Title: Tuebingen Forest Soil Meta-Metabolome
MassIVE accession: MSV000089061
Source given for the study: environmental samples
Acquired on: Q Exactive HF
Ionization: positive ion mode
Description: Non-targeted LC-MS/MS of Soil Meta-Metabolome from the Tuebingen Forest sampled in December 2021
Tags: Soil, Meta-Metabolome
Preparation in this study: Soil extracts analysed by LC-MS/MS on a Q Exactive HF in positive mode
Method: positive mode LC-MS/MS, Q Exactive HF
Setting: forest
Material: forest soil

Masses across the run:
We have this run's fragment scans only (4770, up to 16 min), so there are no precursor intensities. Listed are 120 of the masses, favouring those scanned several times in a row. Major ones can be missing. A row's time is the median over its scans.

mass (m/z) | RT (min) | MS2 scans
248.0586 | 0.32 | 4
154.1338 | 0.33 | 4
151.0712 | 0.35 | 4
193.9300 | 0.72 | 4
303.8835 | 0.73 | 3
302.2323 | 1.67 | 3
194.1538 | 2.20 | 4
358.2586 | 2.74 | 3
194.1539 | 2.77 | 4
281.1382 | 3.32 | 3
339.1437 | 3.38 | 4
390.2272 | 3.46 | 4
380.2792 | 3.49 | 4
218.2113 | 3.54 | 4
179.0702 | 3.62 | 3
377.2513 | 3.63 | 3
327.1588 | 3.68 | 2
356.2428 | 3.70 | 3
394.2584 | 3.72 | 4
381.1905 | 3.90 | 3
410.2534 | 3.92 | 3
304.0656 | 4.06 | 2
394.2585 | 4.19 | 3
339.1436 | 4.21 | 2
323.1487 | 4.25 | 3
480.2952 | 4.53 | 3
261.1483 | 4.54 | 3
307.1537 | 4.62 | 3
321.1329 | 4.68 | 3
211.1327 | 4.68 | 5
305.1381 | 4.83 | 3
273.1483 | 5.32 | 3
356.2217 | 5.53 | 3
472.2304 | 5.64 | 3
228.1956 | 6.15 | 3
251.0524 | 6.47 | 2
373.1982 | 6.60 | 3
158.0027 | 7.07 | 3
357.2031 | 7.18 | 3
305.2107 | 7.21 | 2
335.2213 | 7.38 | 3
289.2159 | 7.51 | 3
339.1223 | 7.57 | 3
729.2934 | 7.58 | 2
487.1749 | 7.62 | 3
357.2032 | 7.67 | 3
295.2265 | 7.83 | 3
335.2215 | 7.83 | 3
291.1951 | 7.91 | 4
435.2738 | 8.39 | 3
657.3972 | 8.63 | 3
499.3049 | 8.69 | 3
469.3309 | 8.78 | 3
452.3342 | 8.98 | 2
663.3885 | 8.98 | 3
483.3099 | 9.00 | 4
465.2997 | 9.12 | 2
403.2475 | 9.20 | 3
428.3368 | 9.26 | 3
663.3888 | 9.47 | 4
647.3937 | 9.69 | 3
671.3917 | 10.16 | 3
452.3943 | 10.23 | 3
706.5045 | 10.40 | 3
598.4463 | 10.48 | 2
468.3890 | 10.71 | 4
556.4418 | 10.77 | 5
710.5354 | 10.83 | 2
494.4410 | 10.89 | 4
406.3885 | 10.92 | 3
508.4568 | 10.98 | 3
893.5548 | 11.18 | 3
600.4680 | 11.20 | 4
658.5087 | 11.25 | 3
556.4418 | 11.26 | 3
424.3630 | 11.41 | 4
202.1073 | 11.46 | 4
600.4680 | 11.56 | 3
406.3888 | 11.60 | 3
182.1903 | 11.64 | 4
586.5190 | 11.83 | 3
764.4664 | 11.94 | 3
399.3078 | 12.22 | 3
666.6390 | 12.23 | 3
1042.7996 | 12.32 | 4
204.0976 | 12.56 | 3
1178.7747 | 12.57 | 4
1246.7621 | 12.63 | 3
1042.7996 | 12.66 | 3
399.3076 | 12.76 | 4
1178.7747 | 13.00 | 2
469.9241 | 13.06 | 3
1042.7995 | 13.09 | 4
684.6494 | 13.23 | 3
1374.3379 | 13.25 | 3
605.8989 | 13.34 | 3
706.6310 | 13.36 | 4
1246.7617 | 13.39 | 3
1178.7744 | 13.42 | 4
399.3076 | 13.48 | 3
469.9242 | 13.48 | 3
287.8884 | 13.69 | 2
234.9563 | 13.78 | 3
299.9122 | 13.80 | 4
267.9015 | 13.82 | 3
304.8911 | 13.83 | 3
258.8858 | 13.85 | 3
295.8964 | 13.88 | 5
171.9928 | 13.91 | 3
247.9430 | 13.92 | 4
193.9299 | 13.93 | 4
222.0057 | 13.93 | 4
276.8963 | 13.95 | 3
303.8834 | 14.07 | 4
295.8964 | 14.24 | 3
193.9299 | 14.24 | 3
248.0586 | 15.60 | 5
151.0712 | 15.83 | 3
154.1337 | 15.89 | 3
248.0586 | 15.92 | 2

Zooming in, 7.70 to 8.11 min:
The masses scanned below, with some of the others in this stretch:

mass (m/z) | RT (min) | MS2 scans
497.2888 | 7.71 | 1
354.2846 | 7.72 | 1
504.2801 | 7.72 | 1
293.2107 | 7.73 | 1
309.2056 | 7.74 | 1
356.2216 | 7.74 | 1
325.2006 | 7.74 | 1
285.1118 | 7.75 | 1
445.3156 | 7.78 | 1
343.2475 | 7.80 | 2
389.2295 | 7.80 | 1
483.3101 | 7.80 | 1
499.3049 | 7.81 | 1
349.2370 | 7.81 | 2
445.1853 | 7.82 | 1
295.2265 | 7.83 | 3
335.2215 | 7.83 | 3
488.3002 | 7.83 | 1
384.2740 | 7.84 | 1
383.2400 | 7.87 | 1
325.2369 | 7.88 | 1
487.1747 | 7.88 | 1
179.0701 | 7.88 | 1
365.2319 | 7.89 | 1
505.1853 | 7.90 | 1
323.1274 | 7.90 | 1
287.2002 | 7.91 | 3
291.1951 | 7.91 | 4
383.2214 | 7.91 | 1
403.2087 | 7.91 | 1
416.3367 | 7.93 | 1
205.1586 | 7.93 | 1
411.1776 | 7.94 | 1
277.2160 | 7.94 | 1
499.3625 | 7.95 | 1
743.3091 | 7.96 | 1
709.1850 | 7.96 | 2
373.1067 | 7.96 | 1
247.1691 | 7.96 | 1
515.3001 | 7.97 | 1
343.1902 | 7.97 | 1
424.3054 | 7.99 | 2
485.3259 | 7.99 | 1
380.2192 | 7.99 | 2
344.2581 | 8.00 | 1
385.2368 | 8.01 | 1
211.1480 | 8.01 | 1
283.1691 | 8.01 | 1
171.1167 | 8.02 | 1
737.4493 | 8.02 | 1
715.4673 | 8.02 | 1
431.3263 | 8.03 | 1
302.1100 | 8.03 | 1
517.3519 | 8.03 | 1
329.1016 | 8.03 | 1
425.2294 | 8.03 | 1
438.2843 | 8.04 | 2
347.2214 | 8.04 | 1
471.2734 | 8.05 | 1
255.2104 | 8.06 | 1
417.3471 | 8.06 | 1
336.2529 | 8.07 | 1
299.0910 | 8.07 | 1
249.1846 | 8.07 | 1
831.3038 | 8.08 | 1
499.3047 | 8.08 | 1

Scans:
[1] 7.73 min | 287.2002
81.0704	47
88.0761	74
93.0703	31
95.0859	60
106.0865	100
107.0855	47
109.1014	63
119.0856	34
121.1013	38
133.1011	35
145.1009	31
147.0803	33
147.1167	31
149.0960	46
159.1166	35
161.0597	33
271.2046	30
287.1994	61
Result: Tentative composition C19H27O2+.
Peak formulas, by exact mass: m/z 287.1994 C19H27O2+ precursor; m/z 161.0597 C10H9O2+ loss of C9H18; m/z 147.0803 C10H11O+ loss of C9H16O; m/z 119.0856 C9H11+ loss of C10H16O2; m/z 109.1014 C8H13+ loss of C11H14O2; m/z 107.0855 C8H11+ loss of C11H16O2; m/z 95.0859 C7H11+ loss of C12H16O2; m/z 93.0703 C7H9+ loss of C12H18O2; m/z 81.0704 C6H9+

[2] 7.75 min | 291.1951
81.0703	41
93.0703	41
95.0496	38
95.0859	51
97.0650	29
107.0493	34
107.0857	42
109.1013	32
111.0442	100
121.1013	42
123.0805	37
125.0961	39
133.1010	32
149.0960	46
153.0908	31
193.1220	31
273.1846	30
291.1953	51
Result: Ion formula C18H27O3+; adduct and structure open.
Peak formulas, by exact mass: m/z 291.1953 C18H27O3+ precursor; m/z 273.1846 C18H25O2+ loss of H2O; m/z 193.1220 C12H17O2+ loss of C6H10O; m/z 153.0908 C9H13O2+ loss of C9H14O; m/z 125.0961 C8H13O+ loss of C10H14O2; m/z 123.0805 C8H11O+ loss of C10H16O2; m/z 111.0442 C6H7O2+ loss of C12H20O; m/z 109.1013 C8H13+ loss of C10H14O3; m/z 107.0857 C8H11+ loss of C10H16O3; m/z 107.0493 C7H7O+ loss of C11H20O2; m/z 97.0650 C6H9O+ loss of C12H18O2; m/z 95.0859 C7H11+ loss of C11H16O3; m/z 95.0496 C6H7O+ loss of C12H20O2; m/z 93.0703 C7H9+ loss of C11H18O3; m/z 81.0703 C6H9+

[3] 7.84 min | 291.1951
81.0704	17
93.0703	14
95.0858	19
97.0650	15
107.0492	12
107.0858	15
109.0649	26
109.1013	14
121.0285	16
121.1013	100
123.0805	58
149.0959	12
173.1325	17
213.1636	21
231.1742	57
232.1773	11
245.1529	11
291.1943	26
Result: Likely formula C18H26O3 ([M+H]+, ion C18H27O3+).
Ranked candidates for C18H26O3 [M+H]+: COC(=O)C1(C)CCCC2(C)C3CCC(=O)C=C3CCC12 0.28; COC(=O)C1(C)CCCC2(C)C3=CC(=O)CCC3CCC12 0.06; C=C1CCC2C(C(=O)OC)CCCC2(C)C1C=CC(C)=O 0.05; other 0.61
Peak formulas, by exact mass: m/z 291.1943 C18H27O3+ precursor; m/z 245.1529 C16H21O2+ loss of C2H6O; m/z 231.1742 C16H23O+ loss of C2H4O2; m/z 213.1636 C16H21+ loss of C2H6O3; m/z 123.0805 C8H11O+ loss of C10H16O2; m/z 121.0285 C7H5O2+ loss of C11H22O; m/z 109.1013 C8H13+ loss of C10H14O3; m/z 109.0649 C7H9O+ loss of C11H18O2; m/z 107.0858 C8H11+ loss of C10H16O3; m/z 107.0492 C7H7O+ loss of C11H20O2; m/z 97.0650 C6H9O+ loss of C12H18O2; m/z 95.0858 C7H11+ loss of C11H16O3; m/z 93.0703 C7H9+ loss of C11H18O3; m/z 81.0704 C6H9+

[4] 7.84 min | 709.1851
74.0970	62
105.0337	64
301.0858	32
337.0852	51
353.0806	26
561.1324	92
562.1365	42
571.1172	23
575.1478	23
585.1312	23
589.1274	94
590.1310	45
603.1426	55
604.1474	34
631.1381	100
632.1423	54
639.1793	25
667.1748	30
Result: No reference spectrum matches. Formula: undetermined. Losses from the precursor: C2H2O to 667.1748, C6H6 to 631.1381.

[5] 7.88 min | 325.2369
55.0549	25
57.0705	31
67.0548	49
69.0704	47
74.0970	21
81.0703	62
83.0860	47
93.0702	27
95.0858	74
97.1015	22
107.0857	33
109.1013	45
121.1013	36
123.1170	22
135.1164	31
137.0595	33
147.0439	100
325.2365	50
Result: Ion formula C19H33O4+; adduct and structure open.
Peak formulas, by exact mass: m/z 325.2365 C19H33O4+ precursor; m/z 147.0439 C9H7O2+; m/z 137.0595 C8H9O2+ loss of C11H24O2; m/z 123.1170 C9H15+; m/z 109.1013 C8H13+; m/z 107.0857 C8H11+; m/z 97.1015 C7H13+; m/z 95.0858 C7H11+; m/z 93.0702 C7H9+; m/z 83.0860 C6H11+; m/z 81.0703 C6H9+; m/z 69.0704 C5H9+; m/z 67.0548 C5H7+; m/z 57.0705 C4H9+; m/z 55.0549 C4H7+

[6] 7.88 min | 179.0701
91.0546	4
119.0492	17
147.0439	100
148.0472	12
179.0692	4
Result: Ion formula C10H11O3+; adduct and structure open.
Peak formulas, by exact mass: m/z 179.0692 C10H11O3+ precursor; m/z 147.0439 C9H7O2+ loss of CH4O; m/z 119.0492 C8H7O+ loss of C2H4O2

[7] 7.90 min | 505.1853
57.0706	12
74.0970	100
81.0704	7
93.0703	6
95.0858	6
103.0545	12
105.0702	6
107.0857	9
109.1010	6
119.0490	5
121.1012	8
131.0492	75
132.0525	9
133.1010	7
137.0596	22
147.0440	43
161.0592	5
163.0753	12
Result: Ion formula C29H29O8+; adduct and structure open. This ion alone may not settle the call.
Peak formulas, by exact mass: m/z 163.0753 C10H11O2+; m/z 161.0592 C10H9O2+; m/z 147.0440 C9H7O2+; m/z 137.0596 C8H9O2+; m/z 131.0492 C9H7O+; m/z 119.0490 C8H7O+; m/z 109.1010 C8H13+; m/z 107.0857 C8H11+; m/z 105.0702 C8H9+; m/z 103.0545 C8H7+; m/z 95.0858 C7H11+; m/z 93.0703 C7H9+; m/z 81.0704 C6H9+; m/z 57.0706 C4H9+

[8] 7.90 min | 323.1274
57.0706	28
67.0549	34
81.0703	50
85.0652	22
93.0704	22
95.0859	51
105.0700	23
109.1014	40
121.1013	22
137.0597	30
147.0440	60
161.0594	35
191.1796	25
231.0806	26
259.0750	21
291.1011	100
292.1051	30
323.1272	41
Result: Ion formula C20H19O4+; adduct and structure open.
Peak formulas, by exact mass: m/z 323.1272 C20H19O4+ precursor; m/z 291.1011 C19H15O3+ loss of CH4O; m/z 259.0750 C18H11O2+; m/z 231.0806 C17H11O+ loss of C3H8O3; m/z 161.0594 C10H9O2+ loss of C10H10O2; m/z 147.0440 C9H7O2+ loss of C11H12O2; m/z 137.0597 C8H9O2+ loss of C12H10O2; m/z 109.1014 C8H13+; m/z 105.0700 C8H9+; m/z 95.0859 C7H11+; m/z 93.0704 C7H9+; m/z 85.0652 C5H9O+; m/z 81.0703 C6H9+; m/z 67.0549 C5H7+; m/z 57.0706 C4H9+

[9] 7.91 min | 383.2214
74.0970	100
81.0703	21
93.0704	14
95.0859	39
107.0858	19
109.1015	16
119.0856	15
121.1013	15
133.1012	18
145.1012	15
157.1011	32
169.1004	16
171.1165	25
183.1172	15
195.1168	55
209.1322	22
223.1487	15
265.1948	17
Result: Tentative composition C24H31O4+.
Peak formulas, by exact mass: m/z 265.1948 C20H25+ loss of C4H6O4; m/z 223.1487 C17H19+ loss of C7H12O4; m/z 209.1322 C16H17+ loss of C8H14O4; m/z 195.1168 C15H15+ loss of C9H16O4; m/z 183.1172 C14H15+; m/z 169.1004 C13H13+; m/z 157.1011 C12H13+; m/z 119.0856 C9H11+; m/z 109.1015 C8H13+; m/z 107.0858 C8H11+; m/z 95.0859 C7H11+; m/z 93.0704 C7H9+; m/z 81.0703 C6H9+

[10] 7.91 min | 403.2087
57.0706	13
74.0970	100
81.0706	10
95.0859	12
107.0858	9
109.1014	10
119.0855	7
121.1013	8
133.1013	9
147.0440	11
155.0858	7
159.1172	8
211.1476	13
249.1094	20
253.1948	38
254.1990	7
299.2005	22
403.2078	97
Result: Likely formula C21H32O6 ([M+Na]+, ion C21H32NaO6+).
Peak formulas, by exact mass: m/z 403.2078 C21H32NaO6+ precursor; m/z 299.2005 C20H27O2+; m/z 253.1948 C19H25+; m/z 249.1094 C12H18NaO4+ loss of C9H14O2; m/z 211.1476 C16H19+; m/z 155.0858 C12H11+; m/z 147.0440 C9H7O2+; m/z 119.0855 C9H11+; m/z 109.1014 C8H13+; m/z 107.0858 C8H11+; m/z 95.0859 C7H11+; m/z 81.0706 C6H9+; m/z 57.0706 C4H9+

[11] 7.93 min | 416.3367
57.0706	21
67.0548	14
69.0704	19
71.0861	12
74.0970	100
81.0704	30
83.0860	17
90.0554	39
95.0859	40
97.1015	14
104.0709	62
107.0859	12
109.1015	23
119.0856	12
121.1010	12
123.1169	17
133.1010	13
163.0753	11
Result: Tentative composition C23H46NO5+.
Peak formulas, by exact mass: m/z 163.0753 C10H11O2+; m/z 123.1169 C9H15+; m/z 119.0856 C9H11+; m/z 109.1015 C8H13+; m/z 107.0859 C8H11+; m/z 97.1015 C7H13+; m/z 95.0859 C7H11+; m/z 83.0860 C6H11+; m/z 81.0704 C6H9+; m/z 71.0861 C5H11+; m/z 69.0704 C5H9+; m/z 67.0548 C5H7+; m/z 57.0706 C4H9+

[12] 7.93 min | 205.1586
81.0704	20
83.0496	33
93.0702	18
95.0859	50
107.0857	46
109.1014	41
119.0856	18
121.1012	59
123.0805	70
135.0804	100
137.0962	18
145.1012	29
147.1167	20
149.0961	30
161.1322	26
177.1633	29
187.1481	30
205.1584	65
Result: Ion formula C14H21O+; adduct and structure open.
Peak formulas, by exact mass: m/z 205.1584 C14H21O+ precursor; m/z 187.1481 C14H19+ loss of H2O; m/z 177.1633 C13H21+ loss of CO; m/z 161.1322 C12H17+ loss of C2H4O; m/z 137.0962 C9H13O+ loss of C5H8; m/z 135.0804 C9H11O+ loss of C5H10; m/z 123.0805 C8H11O+ loss of C6H10; m/z 119.0856 C9H11+ loss of C5H10O; m/z 109.1014 C8H13+ loss of C6H8O; m/z 107.0857 C8H11+ loss of C6H10O; m/z 95.0859 C7H11+ loss of C7H10O; m/z 93.0702 C7H9+ loss of C7H12O; m/z 83.0496 C5H7O+ loss of C9H14; m/z 81.0704 C6H9+ loss of C8H12O

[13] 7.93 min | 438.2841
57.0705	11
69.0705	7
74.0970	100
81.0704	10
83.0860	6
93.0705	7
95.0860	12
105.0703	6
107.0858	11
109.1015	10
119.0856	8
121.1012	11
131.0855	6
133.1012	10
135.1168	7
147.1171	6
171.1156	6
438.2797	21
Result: Ion formula C24H40NO6+; adduct and structure open.
Peak formulas, by exact mass: m/z 119.0856 C9H11+; m/z 109.1015 C8H13+; m/z 107.0858 C8H11+; m/z 105.0703 C8H9+; m/z 95.0860 C7H11+; m/z 93.0705 C7H9+; m/z 83.0860 C6H11+; m/z 81.0704 C6H9+; m/z 69.0705 C5H9+; m/z 57.0705 C4H9+

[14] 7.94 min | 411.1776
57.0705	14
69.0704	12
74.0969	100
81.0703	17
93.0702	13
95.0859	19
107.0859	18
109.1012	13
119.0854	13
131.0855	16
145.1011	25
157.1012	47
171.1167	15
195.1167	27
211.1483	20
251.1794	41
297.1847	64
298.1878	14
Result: Tentative composition C22H28NaO6+. A better scan would help confirm this.
Peak formulas, by exact mass: m/z 297.1847 C20H25O2+ loss of C2H3NaO4; m/z 251.1794 C19H23+ loss of C3H5NaO6; m/z 211.1483 C16H19+; m/z 195.1167 C15H15+; m/z 157.1012 C12H13+; m/z 119.0854 C9H11+; m/z 109.1012 C8H13+; m/z 107.0859 C8H11+; m/z 95.0859 C7H11+; m/z 93.0702 C7H9+; m/z 81.0703 C6H9+; m/z 69.0704 C5H9+; m/z 57.0705 C4H9+

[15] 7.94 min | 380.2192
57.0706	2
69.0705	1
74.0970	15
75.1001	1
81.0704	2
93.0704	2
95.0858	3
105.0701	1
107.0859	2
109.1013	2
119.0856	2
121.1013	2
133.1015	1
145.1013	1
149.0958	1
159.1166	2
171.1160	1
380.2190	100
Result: Likely formula C22H31NO3 ([M+Na]+, ion C22H31NNaO3+). Class: Prenol lipids. This ion alone may not settle the call.
Peak formulas, by exact mass: m/z 380.2190 C22H31NNaO3+ precursor; m/z 119.0856 C9H11+; m/z 109.1013 C8H13+; m/z 107.0859 C8H11+; m/z 105.0701 C8H9+; m/z 95.0858 C7H11+; m/z 93.0704 C7H9+; m/z 81.0704 C6H9+; m/z 74.0970 C4H12N+; m/z 69.0705 C5H9+; m/z 57.0706 C4H9+

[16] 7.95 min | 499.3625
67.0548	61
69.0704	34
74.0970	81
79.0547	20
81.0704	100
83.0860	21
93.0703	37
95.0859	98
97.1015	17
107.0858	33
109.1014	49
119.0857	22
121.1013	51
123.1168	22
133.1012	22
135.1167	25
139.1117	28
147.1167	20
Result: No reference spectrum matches. Formula: undetermined. Fragments with one fitting formula: 139.1117 C9H15O+, 123.1168 C9H15+, 119.0857 C9H11+, 109.1014 C8H13+, 107.0858 C8H11+, 97.1015 C7H13+, 95.0859 C7H11+, 93.0703 C7H9+, 83.0860 C6H11+, 81.0704 C6H9+, 79.0547 C6H7+.

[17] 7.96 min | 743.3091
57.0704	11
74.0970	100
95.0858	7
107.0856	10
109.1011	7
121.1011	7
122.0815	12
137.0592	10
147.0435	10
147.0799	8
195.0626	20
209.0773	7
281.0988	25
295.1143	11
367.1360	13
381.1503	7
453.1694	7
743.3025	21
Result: Ion formula C33H52NaO17+; adduct and structure open. A better scan would help confirm this.

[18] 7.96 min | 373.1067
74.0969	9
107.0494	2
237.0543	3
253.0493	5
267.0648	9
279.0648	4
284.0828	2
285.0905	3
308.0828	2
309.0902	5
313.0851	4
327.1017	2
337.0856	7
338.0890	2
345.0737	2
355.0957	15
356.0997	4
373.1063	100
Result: Tentative composition C23H17O5+.
Peak formulas, by exact mass: m/z 373.1063 C23H17O5+ precursor; m/z 355.0957 C23H15O4+ loss of H2O; m/z 337.0856 C23H13O3+ loss of 2 H2O; m/z 327.1017 C22H15O3+ loss of CH2O2; m/z 313.0851 C21H13O3+ loss of C2H4O2; m/z 309.0902 C22H13O2+ loss of CH2O2 + H2O; m/z 308.0828 C22H12O2+•; m/z 285.0905 C20H13O2+ loss of C3H4O3; m/z 284.0828 C20H12O2+•; m/z 279.0648 C17H11O4+ loss of C6H6O; m/z 267.0648 C16H11O4+ loss of C7H6O; m/z 253.0493 C15H9O4+ loss of C8H8O; m/z 237.0543 C15H9O3+ loss of C8H8O2; m/z 107.0494 C7H7O+

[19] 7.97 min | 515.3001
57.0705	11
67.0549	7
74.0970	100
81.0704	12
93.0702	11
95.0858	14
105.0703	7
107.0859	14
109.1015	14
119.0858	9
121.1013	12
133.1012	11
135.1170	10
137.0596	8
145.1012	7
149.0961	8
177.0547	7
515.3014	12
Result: Tentative composition C30H43O7+.

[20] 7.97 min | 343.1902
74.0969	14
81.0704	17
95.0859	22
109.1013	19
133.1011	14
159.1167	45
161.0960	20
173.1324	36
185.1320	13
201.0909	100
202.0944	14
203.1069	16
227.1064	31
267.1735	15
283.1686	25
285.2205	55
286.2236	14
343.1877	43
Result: Tentative composition C21H27O4+.
Peak formulas, by exact mass: m/z 343.1877 C21H27O4+ precursor; m/z 283.1686 C19H23O2+ loss of C2H4O2; m/z 227.1064 C15H15O2+ loss of C6H12O2; m/z 203.1069 C13H15O2+ loss of C8H12O2; m/z 201.0909 C13H13O2+ loss of C8H14O2; m/z 185.1320 C14H17+ loss of C7H10O4; m/z 161.0960 C11H13O+ loss of C10H14O3; m/z 109.1013 C8H13+; m/z 95.0859 C7H11+; m/z 81.0704 C6H9+

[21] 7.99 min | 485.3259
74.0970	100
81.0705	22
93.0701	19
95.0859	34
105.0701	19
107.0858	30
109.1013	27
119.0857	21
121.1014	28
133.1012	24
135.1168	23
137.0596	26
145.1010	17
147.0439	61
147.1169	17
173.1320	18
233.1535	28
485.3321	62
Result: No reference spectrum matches. Formula: undetermined. Fragments with one fitting formula: 119.0857 C9H11+, 109.1013 C8H13+, 107.0858 C8H11+, 105.0701 C8H9+, 95.0859 C7H11+, 93.0701 C7H9+.

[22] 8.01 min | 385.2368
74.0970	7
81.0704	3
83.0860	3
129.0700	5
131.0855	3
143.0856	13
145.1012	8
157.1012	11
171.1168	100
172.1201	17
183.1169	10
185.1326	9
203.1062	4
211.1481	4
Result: Likely formula C24H32O4 ([M+H]+, ion C24H33O4+).
Ranked candidates: Abiesadine i, CC(C)(O)c1ccc2c(c1)CCC1C(C)(COC(=O)CCC(=O)O)CCCC21C as [M+H-H2O]+ 0.09; C=C(C)c1ccc2c(c1)CCC1C(C)(COC(=O)CCC(=O)O)CCCC21C as [M+H]+ (in silico) 0.03; other 0.88
Peak formulas, by exact mass: m/z 185.1326 C14H17+; m/z 183.1169 C14H15+; m/z 157.1012 C12H13+; m/z 143.0856 C11H11+; m/z 129.0700 C10H9+

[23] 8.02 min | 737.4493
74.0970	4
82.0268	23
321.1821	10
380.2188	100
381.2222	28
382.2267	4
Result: Comes out with scan 15, and together they fit one molecule, C22H31NO3, as [M+Na]+ there and [2M+Na]+ here. That would make the ion C44H62N2NaO6+.
Peak formulas, by exact mass: m/z 380.2188 C22H31NNaO3+; m/z 321.1821 C20H26NaO2+; m/z 82.0268 C2H5NNaO+; m/z 74.0970 C4H12N+

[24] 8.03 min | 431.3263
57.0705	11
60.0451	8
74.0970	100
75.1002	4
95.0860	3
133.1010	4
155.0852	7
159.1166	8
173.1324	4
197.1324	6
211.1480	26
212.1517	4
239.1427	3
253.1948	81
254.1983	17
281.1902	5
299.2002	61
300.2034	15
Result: Tentative composition C26H43N2O3+.
Peak formulas, by exact mass: m/z 299.2002 C20H27O2+ loss of C6H16N2O; m/z 253.1948 C19H25+ loss of C7H18N2O3; m/z 211.1480 C16H19+; m/z 197.1324 C15H17+; m/z 155.0852 C12H11+; m/z 74.0970 C4H12N+; m/z 60.0451 C2H6NO+; m/z 57.0705 C4H9+

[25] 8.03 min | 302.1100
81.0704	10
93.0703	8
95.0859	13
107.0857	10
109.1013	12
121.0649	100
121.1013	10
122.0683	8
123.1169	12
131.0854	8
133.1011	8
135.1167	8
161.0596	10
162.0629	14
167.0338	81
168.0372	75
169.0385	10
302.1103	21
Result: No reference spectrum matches. Formula: undetermined. Fragments with one fitting formula: 123.1169 C9H15+, 121.0649 C8H9O+, 109.1013 C8H13+, 107.0857 C8H11+, 95.0859 C7H11+, 93.0703 C7H9+, 81.0704 C6H9+.

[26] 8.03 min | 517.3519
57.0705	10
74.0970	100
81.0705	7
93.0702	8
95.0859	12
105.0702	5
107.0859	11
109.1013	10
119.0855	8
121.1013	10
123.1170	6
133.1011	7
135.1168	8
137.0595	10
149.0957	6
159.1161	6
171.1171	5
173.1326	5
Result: Tentative composition C31H49O6+. Much of the strong signal is not assigned to this ion.

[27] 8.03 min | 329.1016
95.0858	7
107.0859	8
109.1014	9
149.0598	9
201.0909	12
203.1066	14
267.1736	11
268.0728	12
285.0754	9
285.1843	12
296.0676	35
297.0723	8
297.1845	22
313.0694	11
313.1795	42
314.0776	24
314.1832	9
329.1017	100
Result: Likely formula C18H16O6 ([M+H]+, ion C18H17O6+).

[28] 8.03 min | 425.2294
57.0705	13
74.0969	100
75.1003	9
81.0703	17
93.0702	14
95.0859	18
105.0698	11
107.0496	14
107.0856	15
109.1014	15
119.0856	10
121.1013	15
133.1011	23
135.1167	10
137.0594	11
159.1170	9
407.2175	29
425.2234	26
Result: Tentative composition C24H34NaO5+. This ion alone may not settle the call.
Peak formulas, by exact mass: m/z 137.0594 C8H9O2+; m/z 119.0856 C9H11+; m/z 109.1014 C8H13+; m/z 107.0856 C8H11+; m/z 107.0496 C7H7O+; m/z 105.0698 C8H9+; m/z 95.0859 C7H11+; m/z 93.0702 C7H9+; m/z 81.0703 C6H9+; m/z 57.0705 C4H9+

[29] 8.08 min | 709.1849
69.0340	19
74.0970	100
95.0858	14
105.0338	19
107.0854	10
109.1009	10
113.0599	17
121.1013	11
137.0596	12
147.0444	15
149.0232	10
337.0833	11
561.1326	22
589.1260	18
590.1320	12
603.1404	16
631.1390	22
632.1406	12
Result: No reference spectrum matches. Formula: undetermined. Losses from the precursor: C6H6 to 631.1390. Fragments with one fitting formula: 113.0599 C6H9O2+, 109.1009 C8H13+, 107.0854 C8H11+, 95.0858 C7H11+.

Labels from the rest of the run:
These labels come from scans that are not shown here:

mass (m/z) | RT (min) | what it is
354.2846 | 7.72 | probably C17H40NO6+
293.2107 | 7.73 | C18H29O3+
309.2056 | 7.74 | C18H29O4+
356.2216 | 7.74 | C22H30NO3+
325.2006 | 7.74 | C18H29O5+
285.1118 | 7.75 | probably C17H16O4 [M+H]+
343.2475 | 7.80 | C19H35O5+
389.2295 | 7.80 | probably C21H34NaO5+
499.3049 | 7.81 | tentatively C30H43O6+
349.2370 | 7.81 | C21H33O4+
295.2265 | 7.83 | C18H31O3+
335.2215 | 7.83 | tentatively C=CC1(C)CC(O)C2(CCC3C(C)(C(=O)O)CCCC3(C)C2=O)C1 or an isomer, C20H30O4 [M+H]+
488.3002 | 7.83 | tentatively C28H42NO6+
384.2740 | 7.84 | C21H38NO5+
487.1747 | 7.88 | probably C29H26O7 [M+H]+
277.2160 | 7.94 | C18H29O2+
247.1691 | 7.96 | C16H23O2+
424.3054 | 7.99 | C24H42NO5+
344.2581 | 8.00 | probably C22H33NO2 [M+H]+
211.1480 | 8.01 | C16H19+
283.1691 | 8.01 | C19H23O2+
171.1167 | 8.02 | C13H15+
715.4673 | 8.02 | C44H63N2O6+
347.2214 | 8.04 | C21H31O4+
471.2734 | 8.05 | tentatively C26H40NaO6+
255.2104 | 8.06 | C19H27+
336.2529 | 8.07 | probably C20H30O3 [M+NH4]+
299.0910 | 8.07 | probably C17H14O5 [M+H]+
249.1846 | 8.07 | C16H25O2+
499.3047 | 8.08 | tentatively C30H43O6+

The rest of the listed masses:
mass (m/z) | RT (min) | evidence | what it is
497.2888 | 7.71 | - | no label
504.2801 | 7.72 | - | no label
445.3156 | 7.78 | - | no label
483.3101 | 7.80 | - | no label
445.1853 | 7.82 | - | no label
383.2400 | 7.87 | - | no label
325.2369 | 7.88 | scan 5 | C19H33O4+
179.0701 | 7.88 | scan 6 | C10H11O3+
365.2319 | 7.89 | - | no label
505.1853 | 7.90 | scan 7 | probably C29H29O8+
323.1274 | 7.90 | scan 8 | C20H19O4+
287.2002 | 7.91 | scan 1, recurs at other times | tentatively C19H27O2+ (perhaps background, or a peak's tail)
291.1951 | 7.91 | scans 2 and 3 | probably C18H26O3 [M+H]+
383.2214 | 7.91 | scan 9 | tentatively C24H31O4+
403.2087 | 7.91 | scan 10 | probably C21H32O6 [M+Na]+
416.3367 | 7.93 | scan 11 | tentatively C23H46NO5+
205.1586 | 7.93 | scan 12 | C14H21O+
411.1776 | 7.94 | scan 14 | tentatively C22H28NaO6+
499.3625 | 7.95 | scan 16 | no label
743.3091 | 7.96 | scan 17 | probably C33H52NaO17+
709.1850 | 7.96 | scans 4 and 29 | no label
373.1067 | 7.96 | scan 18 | tentatively C23H17O5+
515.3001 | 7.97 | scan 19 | tentatively C30H43O7+
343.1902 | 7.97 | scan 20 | tentatively C21H27O4+
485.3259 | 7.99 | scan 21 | no label
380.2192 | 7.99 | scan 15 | probably C22H31NO3 [M+Na]+
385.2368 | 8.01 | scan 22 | probably C24H32O4 [M+H]+
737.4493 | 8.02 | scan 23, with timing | probably [2M+Na]+ of the molecule that gives 380.2192 (C22H31NO3)
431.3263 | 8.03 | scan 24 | tentatively C26H43N2O3+
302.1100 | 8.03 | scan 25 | no label
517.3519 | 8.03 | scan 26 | tentatively C31H49O6+ (the spectrum may be mixed)
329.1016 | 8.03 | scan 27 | probably C18H16O6 [M+H]+
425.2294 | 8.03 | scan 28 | tentatively C24H34NaO5+
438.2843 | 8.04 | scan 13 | C24H40NO6+
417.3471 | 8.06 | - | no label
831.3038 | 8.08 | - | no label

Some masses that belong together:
- At 7.99 min, 2 masses probably come from one molecule, C22H31NO3: 380.2192 [M+Na]+ and 737.4493 [2M+Na]+.